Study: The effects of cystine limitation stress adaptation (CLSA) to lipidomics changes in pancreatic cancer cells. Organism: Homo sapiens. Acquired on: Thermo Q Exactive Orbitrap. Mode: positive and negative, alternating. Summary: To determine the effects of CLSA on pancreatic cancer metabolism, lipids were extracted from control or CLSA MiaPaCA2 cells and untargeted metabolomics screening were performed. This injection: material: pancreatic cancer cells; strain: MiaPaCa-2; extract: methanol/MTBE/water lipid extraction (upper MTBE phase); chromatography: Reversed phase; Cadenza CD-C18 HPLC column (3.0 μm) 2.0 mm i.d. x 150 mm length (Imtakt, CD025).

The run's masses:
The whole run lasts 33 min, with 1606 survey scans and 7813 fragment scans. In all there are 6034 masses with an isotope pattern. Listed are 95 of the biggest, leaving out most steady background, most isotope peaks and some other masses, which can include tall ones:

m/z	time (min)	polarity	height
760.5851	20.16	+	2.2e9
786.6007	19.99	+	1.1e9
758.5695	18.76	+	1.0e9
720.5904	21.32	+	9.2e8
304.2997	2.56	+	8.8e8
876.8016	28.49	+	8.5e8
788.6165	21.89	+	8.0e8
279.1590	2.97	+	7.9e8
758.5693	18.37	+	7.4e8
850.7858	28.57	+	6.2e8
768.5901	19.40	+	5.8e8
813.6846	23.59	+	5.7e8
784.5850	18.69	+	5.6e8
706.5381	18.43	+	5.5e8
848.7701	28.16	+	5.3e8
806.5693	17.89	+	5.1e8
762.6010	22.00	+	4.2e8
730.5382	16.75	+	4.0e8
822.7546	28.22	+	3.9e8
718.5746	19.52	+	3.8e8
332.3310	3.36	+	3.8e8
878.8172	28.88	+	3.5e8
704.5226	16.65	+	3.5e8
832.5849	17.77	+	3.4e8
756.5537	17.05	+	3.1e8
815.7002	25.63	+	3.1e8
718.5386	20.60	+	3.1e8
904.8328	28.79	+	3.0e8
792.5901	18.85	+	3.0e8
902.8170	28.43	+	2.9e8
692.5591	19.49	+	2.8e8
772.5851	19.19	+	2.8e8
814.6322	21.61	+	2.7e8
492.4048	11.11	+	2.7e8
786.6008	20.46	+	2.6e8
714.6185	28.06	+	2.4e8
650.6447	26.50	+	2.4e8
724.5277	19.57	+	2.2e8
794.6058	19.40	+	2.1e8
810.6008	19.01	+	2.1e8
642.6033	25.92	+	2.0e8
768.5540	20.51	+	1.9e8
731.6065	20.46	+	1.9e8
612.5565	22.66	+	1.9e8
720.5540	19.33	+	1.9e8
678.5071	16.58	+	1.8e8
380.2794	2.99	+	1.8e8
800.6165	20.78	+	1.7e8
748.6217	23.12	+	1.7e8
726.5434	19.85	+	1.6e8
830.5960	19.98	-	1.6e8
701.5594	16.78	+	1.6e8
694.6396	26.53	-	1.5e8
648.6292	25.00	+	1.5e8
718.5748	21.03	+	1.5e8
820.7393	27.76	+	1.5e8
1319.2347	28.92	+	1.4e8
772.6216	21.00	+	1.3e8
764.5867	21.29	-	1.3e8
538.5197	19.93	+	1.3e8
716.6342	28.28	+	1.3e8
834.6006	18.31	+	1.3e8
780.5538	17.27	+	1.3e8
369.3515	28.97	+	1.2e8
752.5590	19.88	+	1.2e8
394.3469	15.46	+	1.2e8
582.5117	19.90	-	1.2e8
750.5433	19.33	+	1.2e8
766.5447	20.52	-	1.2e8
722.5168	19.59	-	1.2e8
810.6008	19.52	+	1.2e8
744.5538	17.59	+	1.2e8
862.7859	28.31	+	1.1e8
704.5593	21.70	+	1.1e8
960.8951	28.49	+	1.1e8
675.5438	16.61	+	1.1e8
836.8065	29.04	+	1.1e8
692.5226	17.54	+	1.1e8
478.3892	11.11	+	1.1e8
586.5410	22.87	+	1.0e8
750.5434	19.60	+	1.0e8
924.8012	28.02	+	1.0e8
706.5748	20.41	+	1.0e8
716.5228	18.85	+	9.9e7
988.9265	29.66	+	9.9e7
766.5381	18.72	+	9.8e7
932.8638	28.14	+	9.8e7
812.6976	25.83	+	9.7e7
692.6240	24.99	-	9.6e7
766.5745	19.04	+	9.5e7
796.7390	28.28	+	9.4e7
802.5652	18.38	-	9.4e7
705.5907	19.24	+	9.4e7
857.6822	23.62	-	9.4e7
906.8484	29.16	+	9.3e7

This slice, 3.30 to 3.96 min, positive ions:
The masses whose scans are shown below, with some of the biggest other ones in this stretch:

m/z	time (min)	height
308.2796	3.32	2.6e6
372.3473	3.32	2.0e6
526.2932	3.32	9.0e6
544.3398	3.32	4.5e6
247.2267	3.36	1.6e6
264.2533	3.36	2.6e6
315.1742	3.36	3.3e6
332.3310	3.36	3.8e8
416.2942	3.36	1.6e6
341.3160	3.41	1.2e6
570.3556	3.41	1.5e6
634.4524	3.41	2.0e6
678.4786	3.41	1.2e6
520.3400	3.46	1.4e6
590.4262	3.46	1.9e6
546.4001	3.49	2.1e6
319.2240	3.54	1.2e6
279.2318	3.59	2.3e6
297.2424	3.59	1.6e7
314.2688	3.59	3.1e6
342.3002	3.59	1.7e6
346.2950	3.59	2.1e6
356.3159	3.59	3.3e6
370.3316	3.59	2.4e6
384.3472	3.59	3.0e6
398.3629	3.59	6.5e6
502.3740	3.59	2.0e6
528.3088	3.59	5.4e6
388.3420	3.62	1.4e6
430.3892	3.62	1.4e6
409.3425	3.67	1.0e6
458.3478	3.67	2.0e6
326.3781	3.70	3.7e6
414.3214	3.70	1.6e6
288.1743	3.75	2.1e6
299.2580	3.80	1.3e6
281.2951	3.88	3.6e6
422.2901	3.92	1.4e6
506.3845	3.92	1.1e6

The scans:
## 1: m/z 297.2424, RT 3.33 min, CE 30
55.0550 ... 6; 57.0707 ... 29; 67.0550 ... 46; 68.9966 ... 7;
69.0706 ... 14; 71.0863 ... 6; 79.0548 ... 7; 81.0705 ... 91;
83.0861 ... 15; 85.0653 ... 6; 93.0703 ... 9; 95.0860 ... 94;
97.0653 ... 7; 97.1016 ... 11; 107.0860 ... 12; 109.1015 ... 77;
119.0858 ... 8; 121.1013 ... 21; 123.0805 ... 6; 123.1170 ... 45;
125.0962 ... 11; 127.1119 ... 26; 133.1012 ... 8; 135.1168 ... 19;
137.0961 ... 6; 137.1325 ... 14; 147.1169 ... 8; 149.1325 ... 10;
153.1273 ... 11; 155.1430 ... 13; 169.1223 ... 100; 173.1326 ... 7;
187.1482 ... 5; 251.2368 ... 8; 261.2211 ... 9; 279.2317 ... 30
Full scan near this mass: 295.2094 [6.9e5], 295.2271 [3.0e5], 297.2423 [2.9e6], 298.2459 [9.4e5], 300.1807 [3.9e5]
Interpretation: The ion is C18H33O3+.
Fragment ions:
  279.2317 C18H31O2+ (H2O lost)
  261.2211 C18H29O+ (2 H2O lost)
  251.2368 C17H31O+ (CH2O2 lost)
  169.1223 C10H17O2+
  155.1430 C10H19O+
  153.1273 C10H17O+
  149.1325 C11H17+
  147.1169 C11H15+
  137.1325 C10H17+
  137.0961 C9H13O+
  135.1168 C10H15+
  133.1012 C10H13+
  127.1119 C8H15O+
  125.0962 C8H13O+
  123.1170 C9H15+
  123.0805 C8H11O+
  121.1013 C9H13+
  119.0858 C9H11+
  109.1015 C8H13+
  107.0860 C8H11+
  97.1016 C7H13+
  97.0653 C6H9O+
  95.0860 C7H11+
  93.0703 C7H9+
  85.0653 C5H9O+
  83.0861 C6H11+
  81.0705 C6H9+
  79.0548 C6H7+
  71.0863 C5H11+
  69.0706 C5H9+
  68.9966 C3HO2+
  67.0550 C5H7+
  57.0707 C4H9+
  55.0550 C4H7+

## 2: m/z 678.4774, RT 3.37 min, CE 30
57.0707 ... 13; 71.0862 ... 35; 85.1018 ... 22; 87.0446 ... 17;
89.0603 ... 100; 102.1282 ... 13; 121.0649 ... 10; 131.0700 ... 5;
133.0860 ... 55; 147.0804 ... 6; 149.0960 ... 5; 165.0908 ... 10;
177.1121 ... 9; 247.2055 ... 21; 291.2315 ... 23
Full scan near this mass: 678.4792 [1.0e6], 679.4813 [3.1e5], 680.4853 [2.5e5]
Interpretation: Likely formula C35H64O11 ([M+NH4]+, ion C35H68NO11+). Likely class: Phenol ethers.
Candidates for C35H64O11 [M+NH4]+, with the chance of each:
  CCCCCCCCCc1ccc(OCCOCCOCCOCCOCCOCCOCCOCCOCCOCCO)cc1 29%
  CCCCCCC(C)(C)c1ccc(OCCOCCOCCOCCOCCOCCOCCOCCOCCOCCO)cc1 14%
  CC(C)C(C)CC(C)(C)c1ccc(OCCOCCOCCOCCOCCOCCOCCOCCOCCOCCO)cc1 6%
  CC(C)CCCCCCc1ccc(OCCOCCOCCOCCOCCOCCOCCOCCOCCOCCO)cc1 3%
  none of these 48%
Fragment ions:
  291.2315 C19H31O2+
  247.2055 C17H27O+
  177.1121 C8H17O4+
  165.0908 C10H13O2+
  149.0960 C10H13O+
  147.0804 C10H11O+
  133.0860 C6H13O3+
  131.0700 C6H11O3+
  121.0649 C8H9O+
  89.0603 C4H9O2+
  87.0446 C4H7O2+
  85.1018 C6H13+
  71.0862 C5H11+
  57.0707 C4H9+

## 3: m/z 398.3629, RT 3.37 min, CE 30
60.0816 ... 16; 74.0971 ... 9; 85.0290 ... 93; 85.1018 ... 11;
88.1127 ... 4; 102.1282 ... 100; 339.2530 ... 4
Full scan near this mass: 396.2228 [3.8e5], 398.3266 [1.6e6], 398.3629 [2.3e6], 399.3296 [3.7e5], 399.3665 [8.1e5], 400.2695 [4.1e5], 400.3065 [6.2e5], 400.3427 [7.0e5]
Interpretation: Ion formula probably C24H48NO3+. The call may need more than this one scan.
Fragment ions:
  102.1282 C6H16N+
  85.1018 C6H13+
  85.0290 C4H5O2+
  74.0971 C4H12N+
  60.0816 C3H10N+

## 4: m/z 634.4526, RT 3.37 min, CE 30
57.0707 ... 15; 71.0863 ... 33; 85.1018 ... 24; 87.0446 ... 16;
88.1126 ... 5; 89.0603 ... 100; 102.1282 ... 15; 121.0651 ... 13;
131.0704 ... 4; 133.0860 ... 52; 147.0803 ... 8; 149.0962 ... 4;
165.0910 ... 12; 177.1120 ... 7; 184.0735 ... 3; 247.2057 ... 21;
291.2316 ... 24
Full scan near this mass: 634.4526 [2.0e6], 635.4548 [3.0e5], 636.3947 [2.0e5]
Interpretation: The ion is C33H64NO10+.
Fragment ions:
  291.2316 C19H31O2+
  247.2057 C17H27O+
  177.1120 C8H17O4+
  165.0910 C10H13O2+
  149.0962 C10H13O+
  147.0803 C10H11O+
  133.0860 C6H13O3+
  131.0704 C6H11O3+
  121.0651 C8H9O+
  89.0603 C4H9O2+
  87.0446 C4H7O2+
  85.1018 C6H13+
  71.0863 C5H11+
  57.0707 C4H9+

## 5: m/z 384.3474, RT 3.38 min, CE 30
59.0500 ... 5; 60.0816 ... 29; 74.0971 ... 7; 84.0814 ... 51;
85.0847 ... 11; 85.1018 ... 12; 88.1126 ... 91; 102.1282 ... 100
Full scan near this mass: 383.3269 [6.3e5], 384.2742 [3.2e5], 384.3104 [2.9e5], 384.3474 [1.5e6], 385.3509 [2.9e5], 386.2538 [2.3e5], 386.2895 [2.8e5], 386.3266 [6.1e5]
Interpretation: Ion formula probably C23H46NO3+.
Fragment ions:
  102.1282 C6H16N+
  88.1126 C5H14N+
  85.1018 C6H13+
  84.0814 C5H10N+
  74.0971 C4H12N+
  60.0816 C3H10N+
  59.0500 C3H7O+

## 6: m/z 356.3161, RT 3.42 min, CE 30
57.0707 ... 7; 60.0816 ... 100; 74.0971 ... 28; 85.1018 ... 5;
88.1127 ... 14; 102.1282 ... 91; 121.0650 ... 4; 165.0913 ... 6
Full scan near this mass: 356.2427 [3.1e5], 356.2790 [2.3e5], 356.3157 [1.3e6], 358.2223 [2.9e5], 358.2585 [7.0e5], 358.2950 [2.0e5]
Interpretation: The ion is C21H42NO3+.
Fragment ions:
  165.0913 C10H13O2+
  121.0650 C8H9O+
  102.1282 C6H16N+
  88.1127 C5H14N+
  85.1018 C6H13+
  74.0971 C4H12N+
  60.0816 C3H10N+
  57.0707 C4H9+

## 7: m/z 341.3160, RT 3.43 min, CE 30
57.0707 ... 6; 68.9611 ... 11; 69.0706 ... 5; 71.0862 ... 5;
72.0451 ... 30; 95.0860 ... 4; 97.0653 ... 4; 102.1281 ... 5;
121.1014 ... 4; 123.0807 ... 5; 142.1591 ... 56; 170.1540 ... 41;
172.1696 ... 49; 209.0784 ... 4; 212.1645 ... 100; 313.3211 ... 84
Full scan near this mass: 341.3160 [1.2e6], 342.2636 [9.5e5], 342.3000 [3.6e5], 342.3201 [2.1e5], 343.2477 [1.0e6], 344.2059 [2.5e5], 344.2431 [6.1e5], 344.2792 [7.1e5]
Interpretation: Likely formula C20H40N2O2 ([M+H]+, ion C20H41N2O2+).
Fragment ions:
  313.3211 C19H41N2O+ (CO lost)
  212.1645 C12H22NO2+
  172.1696 C10H22NO+
  170.1540 C10H20NO+
  142.1591 C9H20N+
  123.0807 C8H11O+
  102.1281 C6H16N+
  72.0451 C3H6NO+
  71.0862 C5H11+
  69.0706 C5H9+
  57.0707 C4H9+

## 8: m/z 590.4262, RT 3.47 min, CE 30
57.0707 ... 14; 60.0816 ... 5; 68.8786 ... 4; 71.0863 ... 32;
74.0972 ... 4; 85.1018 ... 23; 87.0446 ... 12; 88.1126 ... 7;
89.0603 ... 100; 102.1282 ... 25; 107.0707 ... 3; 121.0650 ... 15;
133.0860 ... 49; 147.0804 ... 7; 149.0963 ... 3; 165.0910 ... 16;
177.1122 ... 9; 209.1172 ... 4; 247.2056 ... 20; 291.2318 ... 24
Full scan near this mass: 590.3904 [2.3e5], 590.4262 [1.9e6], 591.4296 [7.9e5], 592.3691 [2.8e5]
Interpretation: The ion is C31H60NO9+. Likely class: Phenol ethers.
Fragment ions:
  291.2318 C19H31O2+
  247.2056 C17H27O+
  165.0910 C10H13O2+
  147.0804 C10H11O+
  121.0650 C8H9O+
  87.0446 C4H7O2+
  85.1018 C6H13+
  71.0863 C5H11+
  57.0707 C4H9+

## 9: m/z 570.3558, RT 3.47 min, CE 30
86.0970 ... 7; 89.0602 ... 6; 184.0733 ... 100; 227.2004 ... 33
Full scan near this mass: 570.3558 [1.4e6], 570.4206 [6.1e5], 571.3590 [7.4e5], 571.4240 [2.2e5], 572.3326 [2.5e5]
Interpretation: [M+H]+ of LPC 22:5, C30H52NO7P (rule-based lipid annotation).
Fragment ions:
  227.2004 C14H27O2+
  184.0733 C5H15NO4P+
  86.0970 C5H12N+

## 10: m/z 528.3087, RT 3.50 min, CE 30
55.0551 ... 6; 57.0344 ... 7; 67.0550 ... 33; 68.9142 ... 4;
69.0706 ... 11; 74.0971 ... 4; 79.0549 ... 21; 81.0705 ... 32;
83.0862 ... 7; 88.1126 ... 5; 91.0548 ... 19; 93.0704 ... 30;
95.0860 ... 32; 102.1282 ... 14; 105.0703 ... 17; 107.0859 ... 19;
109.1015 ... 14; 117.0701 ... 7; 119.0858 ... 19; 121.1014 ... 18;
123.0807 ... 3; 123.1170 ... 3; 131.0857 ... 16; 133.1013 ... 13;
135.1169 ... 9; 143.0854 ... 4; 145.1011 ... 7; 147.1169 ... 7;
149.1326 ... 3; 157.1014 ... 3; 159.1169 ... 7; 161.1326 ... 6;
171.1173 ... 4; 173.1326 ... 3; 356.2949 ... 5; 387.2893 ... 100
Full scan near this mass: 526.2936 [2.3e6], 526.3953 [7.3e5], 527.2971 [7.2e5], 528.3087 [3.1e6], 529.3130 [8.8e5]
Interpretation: Level 3: LPE 22:5 | C27H46NO7P | [M+H]+.
Fragment ions:
  387.2893 C25H39O3+
  356.2949 C24H38NO+
  161.1326 C12H17+
  159.1169 C12H15+
  147.1169 C11H15+
  145.1011 C11H13+
  135.1169 C10H15+
  133.1013 C10H13+
  131.0857 C10H11+
  121.1014 C9H13+
  119.0858 C9H11+
  117.0701 C9H9+
  109.1015 C8H13+
  107.0859 C8H11+
  105.0703 C8H9+
  102.1282 C6H16N+
  95.0860 C7H11+
  93.0704 C7H9+
  91.0548 C7H7+
  88.1126 C5H14N+
  83.0862 C6H11+
  81.0705 C6H9+
  79.0549 C6H7+
  74.0971 C4H12N+
  69.0706 C5H9+
  67.0550 C5H7+
  57.0344 C3H5O+
  55.0551 C4H7+

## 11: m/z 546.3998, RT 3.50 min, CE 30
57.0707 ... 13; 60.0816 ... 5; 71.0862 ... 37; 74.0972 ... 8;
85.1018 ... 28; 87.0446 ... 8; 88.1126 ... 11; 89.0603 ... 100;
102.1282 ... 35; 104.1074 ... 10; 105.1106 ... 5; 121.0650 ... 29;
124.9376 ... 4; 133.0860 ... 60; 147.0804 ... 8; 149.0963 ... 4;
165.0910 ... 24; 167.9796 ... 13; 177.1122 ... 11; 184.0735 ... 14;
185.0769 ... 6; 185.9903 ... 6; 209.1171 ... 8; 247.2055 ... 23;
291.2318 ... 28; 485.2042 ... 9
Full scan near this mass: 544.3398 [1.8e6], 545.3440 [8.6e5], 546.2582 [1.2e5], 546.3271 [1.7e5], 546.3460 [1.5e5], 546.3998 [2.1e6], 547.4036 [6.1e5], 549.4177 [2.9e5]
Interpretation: The ion is C29H56NO8+. Likely class: Phenol ethers.
Fragment ions:
  291.2318 C19H31O2+
  247.2055 C17H27O+
  209.1171 C12H17O3+
  165.0910 C10H13O2+
  149.0963 C10H13O+
  147.0804 C10H11O+
  121.0650 C8H9O+
  87.0446 C4H7O2+
  85.1018 C6H13+
  71.0862 C5H11+
  57.0707 C4H9+

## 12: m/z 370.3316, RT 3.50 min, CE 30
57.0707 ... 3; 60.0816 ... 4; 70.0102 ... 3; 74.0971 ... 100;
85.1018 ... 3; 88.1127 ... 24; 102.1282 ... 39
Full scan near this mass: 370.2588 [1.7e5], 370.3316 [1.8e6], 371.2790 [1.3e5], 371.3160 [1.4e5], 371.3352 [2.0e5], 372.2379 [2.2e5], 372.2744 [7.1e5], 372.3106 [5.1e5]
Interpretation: The ion is C22H44NO3+.
Fragment ions:
  102.1282 C6H16N+
  88.1127 C5H14N+
  74.0971 C4H12N+
  60.0816 C3H10N+

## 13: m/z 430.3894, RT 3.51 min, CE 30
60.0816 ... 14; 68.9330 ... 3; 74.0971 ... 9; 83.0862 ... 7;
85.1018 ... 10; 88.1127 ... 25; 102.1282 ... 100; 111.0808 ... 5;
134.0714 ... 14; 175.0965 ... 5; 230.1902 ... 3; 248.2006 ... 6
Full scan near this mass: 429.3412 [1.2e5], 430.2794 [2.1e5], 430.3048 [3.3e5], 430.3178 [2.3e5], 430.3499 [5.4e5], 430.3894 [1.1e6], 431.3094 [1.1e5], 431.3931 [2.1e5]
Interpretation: Ion formula probably C25H52NO4+. The spectrum may be mixed.
Fragment ions:
  175.0965 C8H15O4+
  111.0808 C7H11O+
  102.1282 C6H16N+
  88.1127 C5H14N+
  85.1018 C6H13+
  83.0862 C6H11+
  74.0971 C4H12N+
  60.0816 C3H10N+

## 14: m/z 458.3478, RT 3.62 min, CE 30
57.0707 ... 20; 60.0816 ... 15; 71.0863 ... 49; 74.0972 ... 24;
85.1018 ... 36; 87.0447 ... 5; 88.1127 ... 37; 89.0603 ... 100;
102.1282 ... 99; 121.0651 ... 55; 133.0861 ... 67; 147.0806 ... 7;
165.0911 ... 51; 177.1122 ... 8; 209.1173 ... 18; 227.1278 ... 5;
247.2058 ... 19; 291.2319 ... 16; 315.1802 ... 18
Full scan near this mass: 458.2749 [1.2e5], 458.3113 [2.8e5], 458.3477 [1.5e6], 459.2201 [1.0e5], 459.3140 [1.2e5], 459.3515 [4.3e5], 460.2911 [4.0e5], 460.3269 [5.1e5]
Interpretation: The ion is C25H48NO6+. Likely class: Benzene and substituted derivatives.
Fragment ions:
  315.1802 C16H27O6+
  247.2058 C17H27O+
  227.1278 C12H19O4+
  209.1173 C12H17O3+
  165.0911 C10H13O2+
  147.0806 C10H11O+
  121.0651 C8H9O+
  87.0447 C4H7O2+
  85.1018 C6H13+
  71.0863 C5H11+
  57.0707 C4H9+

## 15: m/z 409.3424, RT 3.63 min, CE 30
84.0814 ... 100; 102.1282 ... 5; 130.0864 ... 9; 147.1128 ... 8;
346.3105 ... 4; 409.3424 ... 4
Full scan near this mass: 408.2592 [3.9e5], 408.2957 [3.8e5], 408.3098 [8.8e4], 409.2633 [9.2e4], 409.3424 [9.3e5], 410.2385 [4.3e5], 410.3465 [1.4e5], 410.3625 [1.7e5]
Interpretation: Likely formula C24H44N2O3 ([M+H]+, ion C24H45N2O3+). Likely class: Carboxylic acids and derivatives.
Fragment ions:
  409.3424 precursor
  147.1128 C6H15N2O2+
  130.0864 C6H12NO2+
  102.1282 C6H16N+
  84.0814 C5H10N+

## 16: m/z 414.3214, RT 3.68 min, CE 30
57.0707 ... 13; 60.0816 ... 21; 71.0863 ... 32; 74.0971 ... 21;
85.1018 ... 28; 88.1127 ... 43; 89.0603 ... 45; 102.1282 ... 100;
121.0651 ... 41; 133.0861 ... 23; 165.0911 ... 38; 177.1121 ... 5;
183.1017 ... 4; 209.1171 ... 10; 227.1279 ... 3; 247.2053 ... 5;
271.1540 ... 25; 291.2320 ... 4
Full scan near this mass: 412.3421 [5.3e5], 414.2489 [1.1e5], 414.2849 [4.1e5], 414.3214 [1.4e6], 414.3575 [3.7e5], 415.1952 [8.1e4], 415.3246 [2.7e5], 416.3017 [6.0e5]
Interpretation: The ion is C23H44NO5+.
Fragment ions:
  271.1540 C14H23O5+
  209.1171 C12H17O3+
  183.1017 C10H15O3+
  165.0911 C10H13O2+
  121.0651 C8H9O+
  85.1018 C6H13+
  71.0863 C5H11+
  57.0707 C4H9+

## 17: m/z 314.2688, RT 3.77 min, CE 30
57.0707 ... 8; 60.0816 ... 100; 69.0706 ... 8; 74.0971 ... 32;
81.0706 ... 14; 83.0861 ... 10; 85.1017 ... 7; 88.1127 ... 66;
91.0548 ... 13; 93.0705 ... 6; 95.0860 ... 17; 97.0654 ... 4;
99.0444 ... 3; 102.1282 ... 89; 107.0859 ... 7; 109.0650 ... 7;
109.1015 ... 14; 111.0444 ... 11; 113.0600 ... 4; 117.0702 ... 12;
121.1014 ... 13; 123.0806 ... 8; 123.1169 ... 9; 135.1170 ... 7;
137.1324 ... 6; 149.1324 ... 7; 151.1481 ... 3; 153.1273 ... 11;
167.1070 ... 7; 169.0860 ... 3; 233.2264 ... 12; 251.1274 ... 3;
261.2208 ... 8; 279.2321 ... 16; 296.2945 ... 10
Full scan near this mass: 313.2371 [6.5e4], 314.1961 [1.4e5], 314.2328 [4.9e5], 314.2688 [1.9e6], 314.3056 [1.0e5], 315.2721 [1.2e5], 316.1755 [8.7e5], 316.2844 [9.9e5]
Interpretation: This mass peaks at the same time as that of scan 1, and the two masses fit one molecule, C18H32O3, as [M+H]+ there and [M+NH4]+ here. That would make the ion C18H36NO3+.
Fragment ions:
  279.2321 C18H31O2+ (H2O + NH3 lost)
  261.2208 C18H29O+ (2 H2O + NH3 lost)
  233.2264 C17H29+
  167.1070 C10H15O2+
  153.1273 C10H17O+
  149.1324 C11H17+
  137.1324 C10H17+
  135.1170 C10H15+
  123.1169 C9H15+
  123.0806 C8H11O+
  121.1014 C9H13+
  117.0702 C9H9+
  113.0600 C6H9O2+
  111.0444 C6H7O2+
  109.1015 C8H13+
  109.0650 C7H9O+
  107.0859 C8H11+
  95.0860 C7H11+
  93.0705 C7H9+
  91.0548 C7H7+
  85.1017 C6H13+
  83.0861 C6H11+
  81.0706 C6H9+
  69.0706 C5H9+
  57.0707 C4H9+

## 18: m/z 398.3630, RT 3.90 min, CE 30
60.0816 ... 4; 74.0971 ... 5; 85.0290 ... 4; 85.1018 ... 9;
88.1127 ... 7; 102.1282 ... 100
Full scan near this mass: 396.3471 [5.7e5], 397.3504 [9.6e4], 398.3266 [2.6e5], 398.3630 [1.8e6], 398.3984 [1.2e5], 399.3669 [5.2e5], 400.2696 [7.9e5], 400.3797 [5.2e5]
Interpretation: Ion formula probably C24H48NO3+. The call may need more than this one scan.
Candidates for C24H47NO3 [M+H]+, with the chance of each:
  4-methyl-2-(octadecanoylamino)pentanoic acid, CCCCCCCCCCCCCCCCCC(=O)NC(CC(C)C)C(=O)O 25%
  none of these 75%
Fragment ions:
  102.1282 C6H16N+
  88.1127 C5H14N+
  85.1018 C6H13+
  74.0971 C4H12N+

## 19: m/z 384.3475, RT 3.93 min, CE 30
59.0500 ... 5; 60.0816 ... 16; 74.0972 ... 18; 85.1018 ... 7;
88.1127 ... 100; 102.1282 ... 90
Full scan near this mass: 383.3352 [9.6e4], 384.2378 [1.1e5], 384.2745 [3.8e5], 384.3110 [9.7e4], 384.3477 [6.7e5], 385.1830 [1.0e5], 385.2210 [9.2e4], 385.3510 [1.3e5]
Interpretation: Ion formula probably C23H46NO3+. The spectrum may be mixed.
Fragment ions:
  102.1282 C6H16N+
  88.1127 C5H14N+
  85.1018 C6H13+
  74.0972 C4H12N+
  60.0816 C3H10N+
  59.0500 C3H7O+

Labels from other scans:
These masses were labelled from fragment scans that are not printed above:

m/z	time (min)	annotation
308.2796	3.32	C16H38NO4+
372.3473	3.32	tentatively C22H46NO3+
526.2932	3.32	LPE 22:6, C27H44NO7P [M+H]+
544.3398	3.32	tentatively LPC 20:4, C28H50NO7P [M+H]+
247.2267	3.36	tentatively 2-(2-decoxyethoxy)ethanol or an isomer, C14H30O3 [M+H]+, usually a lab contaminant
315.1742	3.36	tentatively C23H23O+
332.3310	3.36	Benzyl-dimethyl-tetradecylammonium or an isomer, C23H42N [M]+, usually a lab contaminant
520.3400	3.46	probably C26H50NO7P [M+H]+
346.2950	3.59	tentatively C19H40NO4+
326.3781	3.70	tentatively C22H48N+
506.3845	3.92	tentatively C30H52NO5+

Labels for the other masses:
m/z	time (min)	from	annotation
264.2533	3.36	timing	probably [M+NH4]+ of the molecule that gives 247.2267 (tentatively 2-(2-decoxyethoxy)ethanol or an isomer), usually a lab contaminant
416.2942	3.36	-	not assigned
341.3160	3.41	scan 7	probably C20H40N2O2 [M+H]+
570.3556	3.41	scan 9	LPC 22:5, C30H52NO7P [M+H]+
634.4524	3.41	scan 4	C33H64NO10+
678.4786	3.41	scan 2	probably C35H64O11 [M+NH4]+
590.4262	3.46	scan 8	C31H60NO9+
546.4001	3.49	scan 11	C29H56NO8+
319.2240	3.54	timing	probably [M+Na]+ of the molecule that gives 297.2424 (C18H32O3)
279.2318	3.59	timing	probably [M+H-H2O]+ of the molecule that gives 297.2424 (C18H32O3)
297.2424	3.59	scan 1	C18H33O3+, which with 319.2240, 314.2688 and 279.2318 fits [M+H]+ of C18H32O3
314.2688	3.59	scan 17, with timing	probably [M+NH4]+ of the molecule that gives 297.2424 (C18H32O3)
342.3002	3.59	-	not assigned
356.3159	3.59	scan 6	C21H42NO3+
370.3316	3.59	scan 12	C22H44NO3+
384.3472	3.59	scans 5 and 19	tentatively C23H46NO3+
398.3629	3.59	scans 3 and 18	tentatively C24H48NO3+
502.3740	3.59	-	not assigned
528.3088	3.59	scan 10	LPE 22:5, C27H46NO7P [M+H]+
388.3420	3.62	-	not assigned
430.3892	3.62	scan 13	tentatively C25H52NO4+ (the spectrum may be mixed)
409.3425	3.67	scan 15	probably C24H44N2O3 [M+H]+
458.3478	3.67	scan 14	C25H48NO6+
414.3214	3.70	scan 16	C23H44NO5+
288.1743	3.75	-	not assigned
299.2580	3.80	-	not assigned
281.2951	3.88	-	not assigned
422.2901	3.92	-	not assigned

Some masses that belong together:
- At 3.36 min, 2 masses probably come from one molecule, tentatively 2-(2-decoxyethoxy)ethanol or an isomer (C14H30O3), usually a lab contaminant: 247.2267 [M+H]+ and 264.2533 [M+NH4]+.
- At 3.59 min, 4 masses probably come from one molecule, C18H32O3: 297.2424 [M+H]+, 319.2240 [M+Na]+, 314.2688 [M+NH4]+ and 279.2318 [M+H-H2O]+.